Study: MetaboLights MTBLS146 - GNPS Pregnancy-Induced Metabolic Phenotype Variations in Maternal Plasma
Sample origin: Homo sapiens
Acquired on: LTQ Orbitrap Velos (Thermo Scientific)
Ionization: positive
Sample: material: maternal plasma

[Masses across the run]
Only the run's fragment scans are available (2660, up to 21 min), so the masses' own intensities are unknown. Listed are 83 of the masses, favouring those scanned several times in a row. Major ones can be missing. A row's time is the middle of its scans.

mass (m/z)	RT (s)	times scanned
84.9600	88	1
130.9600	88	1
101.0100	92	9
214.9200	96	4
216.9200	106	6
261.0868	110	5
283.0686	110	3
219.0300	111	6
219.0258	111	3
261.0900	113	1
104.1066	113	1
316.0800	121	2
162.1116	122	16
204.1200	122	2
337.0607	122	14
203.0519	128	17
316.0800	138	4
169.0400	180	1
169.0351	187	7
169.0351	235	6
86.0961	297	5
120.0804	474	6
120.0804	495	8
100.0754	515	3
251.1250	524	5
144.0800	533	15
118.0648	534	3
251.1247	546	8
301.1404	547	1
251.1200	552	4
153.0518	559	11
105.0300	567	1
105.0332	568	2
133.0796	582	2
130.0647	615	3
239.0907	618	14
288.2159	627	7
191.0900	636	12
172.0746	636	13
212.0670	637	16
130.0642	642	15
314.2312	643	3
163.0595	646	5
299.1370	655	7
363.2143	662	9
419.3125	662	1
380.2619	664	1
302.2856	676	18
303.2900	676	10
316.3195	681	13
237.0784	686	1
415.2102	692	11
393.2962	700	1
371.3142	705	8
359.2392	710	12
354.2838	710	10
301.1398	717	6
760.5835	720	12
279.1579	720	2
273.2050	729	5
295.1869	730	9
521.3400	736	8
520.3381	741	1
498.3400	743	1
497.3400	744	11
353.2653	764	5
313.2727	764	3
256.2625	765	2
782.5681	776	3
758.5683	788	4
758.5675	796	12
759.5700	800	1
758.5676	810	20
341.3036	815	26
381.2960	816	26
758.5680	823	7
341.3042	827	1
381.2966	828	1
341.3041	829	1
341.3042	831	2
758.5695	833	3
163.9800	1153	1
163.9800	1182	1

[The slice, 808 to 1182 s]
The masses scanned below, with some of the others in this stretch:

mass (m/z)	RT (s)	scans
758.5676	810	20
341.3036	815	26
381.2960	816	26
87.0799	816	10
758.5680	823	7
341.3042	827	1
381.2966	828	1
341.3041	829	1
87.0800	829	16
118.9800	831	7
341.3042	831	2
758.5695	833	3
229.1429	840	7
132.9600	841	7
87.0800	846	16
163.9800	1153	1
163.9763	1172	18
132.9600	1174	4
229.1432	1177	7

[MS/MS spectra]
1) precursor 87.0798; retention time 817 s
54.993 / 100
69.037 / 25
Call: Ion formula probably C5H11O+. A better scan would help confirm this. Some main peaks are unassigned, so the spectrum may be mixed.

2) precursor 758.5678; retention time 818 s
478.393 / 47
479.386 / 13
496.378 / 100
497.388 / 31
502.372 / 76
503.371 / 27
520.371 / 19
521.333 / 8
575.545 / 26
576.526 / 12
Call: A weak lead: PC 34:2, C42H80NO8P, [M+H]+. A better scan would help confirm this.
Assigned peaks: 575.545 = C38H71O3+; 496.378 = C25H55NO6P+; 479.386 = C26H56O5P+

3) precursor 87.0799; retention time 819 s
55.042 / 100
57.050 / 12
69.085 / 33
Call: Ion formula probably C5H11O+. A better scan would help confirm this. Some main peaks are unassigned, so the spectrum may be mixed.

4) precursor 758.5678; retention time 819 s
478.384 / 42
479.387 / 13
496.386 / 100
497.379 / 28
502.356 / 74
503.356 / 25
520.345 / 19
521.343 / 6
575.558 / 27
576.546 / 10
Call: Ion formula probably C42H81NO8P+.

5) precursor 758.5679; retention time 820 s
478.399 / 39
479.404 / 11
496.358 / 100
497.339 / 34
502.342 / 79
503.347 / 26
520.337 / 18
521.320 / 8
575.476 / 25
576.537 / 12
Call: Ion formula probably C42H81NO8P+. A better scan would help confirm this.
Assigned peaks: 576.537 = C37H70NO3+; 521.320 = C26H50O8P+; 520.337 = C26H51NO7P+; 497.339 = C28H50O5P+; 478.399 = C26H57NO4P+

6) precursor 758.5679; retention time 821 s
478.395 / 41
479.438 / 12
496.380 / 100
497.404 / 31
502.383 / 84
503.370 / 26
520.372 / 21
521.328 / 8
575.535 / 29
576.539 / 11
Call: A weak lead: PC 34:2, C42H80NO8P, [M+H]+. A better scan would help confirm this.
Assigned peaks: 521.328 = C26H50O8P+; 520.372 = C27H55NO6P+

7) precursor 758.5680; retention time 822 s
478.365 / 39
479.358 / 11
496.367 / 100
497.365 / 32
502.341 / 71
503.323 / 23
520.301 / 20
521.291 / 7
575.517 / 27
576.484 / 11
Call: Ion formula probably C42H81NO8P+.
Assigned peaks: 520.301 = C25H47NO8P+; 478.365 = C25H53NO5P+

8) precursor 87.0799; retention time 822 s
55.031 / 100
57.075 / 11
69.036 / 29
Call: The ion is C5H11O+. A better scan would help confirm this. Some main peaks are unassigned, so the spectrum may be mixed.

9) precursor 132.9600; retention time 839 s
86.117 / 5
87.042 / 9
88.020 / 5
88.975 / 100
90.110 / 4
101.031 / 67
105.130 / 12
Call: Likely inorganic or metal-containing ion. A better scan would help confirm this.

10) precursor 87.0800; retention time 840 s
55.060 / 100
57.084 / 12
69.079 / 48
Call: Ion formula probably C5H11O+. A better scan would help confirm this. Some main peaks are unassigned, so the spectrum may be mixed.

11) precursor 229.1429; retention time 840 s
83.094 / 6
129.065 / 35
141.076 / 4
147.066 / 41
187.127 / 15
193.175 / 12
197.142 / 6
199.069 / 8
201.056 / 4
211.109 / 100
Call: The ion is C12H21O4+. A better scan would help confirm this. Some main peaks are unassigned, so the spectrum may be mixed.

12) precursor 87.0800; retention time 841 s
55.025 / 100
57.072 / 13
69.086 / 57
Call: The ion is C5H11O+. A better scan would help confirm this. Some main peaks are unassigned, so the spectrum may be mixed.

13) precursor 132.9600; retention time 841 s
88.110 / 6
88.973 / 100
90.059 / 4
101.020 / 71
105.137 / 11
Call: Likely inorganic or metal-containing ion. A better scan would help confirm this.

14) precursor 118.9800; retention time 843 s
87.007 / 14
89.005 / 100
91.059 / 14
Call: Likely inorganic or metal-containing ion. A better scan would help confirm this.

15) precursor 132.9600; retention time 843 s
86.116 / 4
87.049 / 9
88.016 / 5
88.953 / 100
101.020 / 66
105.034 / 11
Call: Likely inorganic or metal-containing ion. A better scan would help confirm this.

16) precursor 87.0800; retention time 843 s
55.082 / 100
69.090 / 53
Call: The ion is C5H11O+. A better scan would help confirm this. Some main peaks are unassigned, so the spectrum may be mixed.

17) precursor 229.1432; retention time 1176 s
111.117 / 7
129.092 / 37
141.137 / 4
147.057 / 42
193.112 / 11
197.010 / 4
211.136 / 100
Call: Ion formula probably C12H21O4+. A better scan would help confirm this.

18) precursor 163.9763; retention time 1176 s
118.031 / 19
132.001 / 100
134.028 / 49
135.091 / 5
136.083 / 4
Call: Likely inorganic or metal-containing ion. A better scan would help confirm this.

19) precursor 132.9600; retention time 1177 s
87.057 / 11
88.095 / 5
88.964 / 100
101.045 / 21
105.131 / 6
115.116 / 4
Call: Likely inorganic or metal-containing ion. A better scan would help confirm this.

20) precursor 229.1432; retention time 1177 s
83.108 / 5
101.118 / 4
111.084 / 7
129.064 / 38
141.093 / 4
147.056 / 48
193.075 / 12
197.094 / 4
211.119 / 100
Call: The ion is C12H21O4+. A better scan would help confirm this. Some main peaks are unassigned, so the spectrum may be mixed.

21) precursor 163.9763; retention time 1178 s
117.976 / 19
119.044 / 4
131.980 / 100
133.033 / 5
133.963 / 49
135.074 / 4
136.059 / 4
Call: Likely inorganic or metal-containing ion. A better scan would help confirm this.

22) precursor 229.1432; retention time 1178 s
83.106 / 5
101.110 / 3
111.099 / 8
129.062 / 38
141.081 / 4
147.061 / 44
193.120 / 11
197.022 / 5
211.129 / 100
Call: The ion is C12H21O4+. A better scan would help confirm this.

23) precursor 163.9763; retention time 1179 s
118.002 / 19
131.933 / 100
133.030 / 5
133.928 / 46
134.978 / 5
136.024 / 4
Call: Likely inorganic or metal-containing ion. A better scan would help confirm this.

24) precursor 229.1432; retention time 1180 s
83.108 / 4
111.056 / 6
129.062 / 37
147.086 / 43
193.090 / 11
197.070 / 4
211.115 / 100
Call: Ion formula probably C12H21O4+. A better scan would help confirm this. Some main peaks are unassigned, so the spectrum may be mixed.

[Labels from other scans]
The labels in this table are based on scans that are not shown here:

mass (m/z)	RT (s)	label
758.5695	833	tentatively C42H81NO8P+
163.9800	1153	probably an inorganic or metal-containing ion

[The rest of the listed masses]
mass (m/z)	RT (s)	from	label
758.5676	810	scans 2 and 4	tentatively PC 34:2, C42H80NO8P [M+H]+
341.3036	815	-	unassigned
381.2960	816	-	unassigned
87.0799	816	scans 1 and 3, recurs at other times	tentatively C5H11O+ (the spectrum may be mixed) (perhaps background, or a peak's tail)
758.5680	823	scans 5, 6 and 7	tentatively PC 34:2, C42H80NO8P [M+H]+
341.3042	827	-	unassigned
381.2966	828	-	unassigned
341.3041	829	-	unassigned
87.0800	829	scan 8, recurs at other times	probably C5H11O+ (the spectrum may be mixed) (perhaps background, or a peak's tail)
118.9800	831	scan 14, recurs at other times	probably an inorganic or metal-containing ion (perhaps background, or a peak's tail)
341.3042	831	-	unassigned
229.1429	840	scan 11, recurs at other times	probably C12H21O4+ (the spectrum may be mixed) (perhaps background, or a peak's tail)
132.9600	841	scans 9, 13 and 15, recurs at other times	probably an inorganic or metal-containing ion (perhaps background, or a peak's tail)
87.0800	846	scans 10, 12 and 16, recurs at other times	tentatively C5H11O+ (the spectrum may be mixed) (perhaps background, or a peak's tail)
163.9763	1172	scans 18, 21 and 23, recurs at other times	probably an inorganic or metal-containing ion (perhaps background, or a peak's tail)
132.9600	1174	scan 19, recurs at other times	probably an inorganic or metal-containing ion (perhaps background, or a peak's tail)
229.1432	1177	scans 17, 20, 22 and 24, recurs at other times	tentatively C12H21O4+ (perhaps background, or a peak's tail)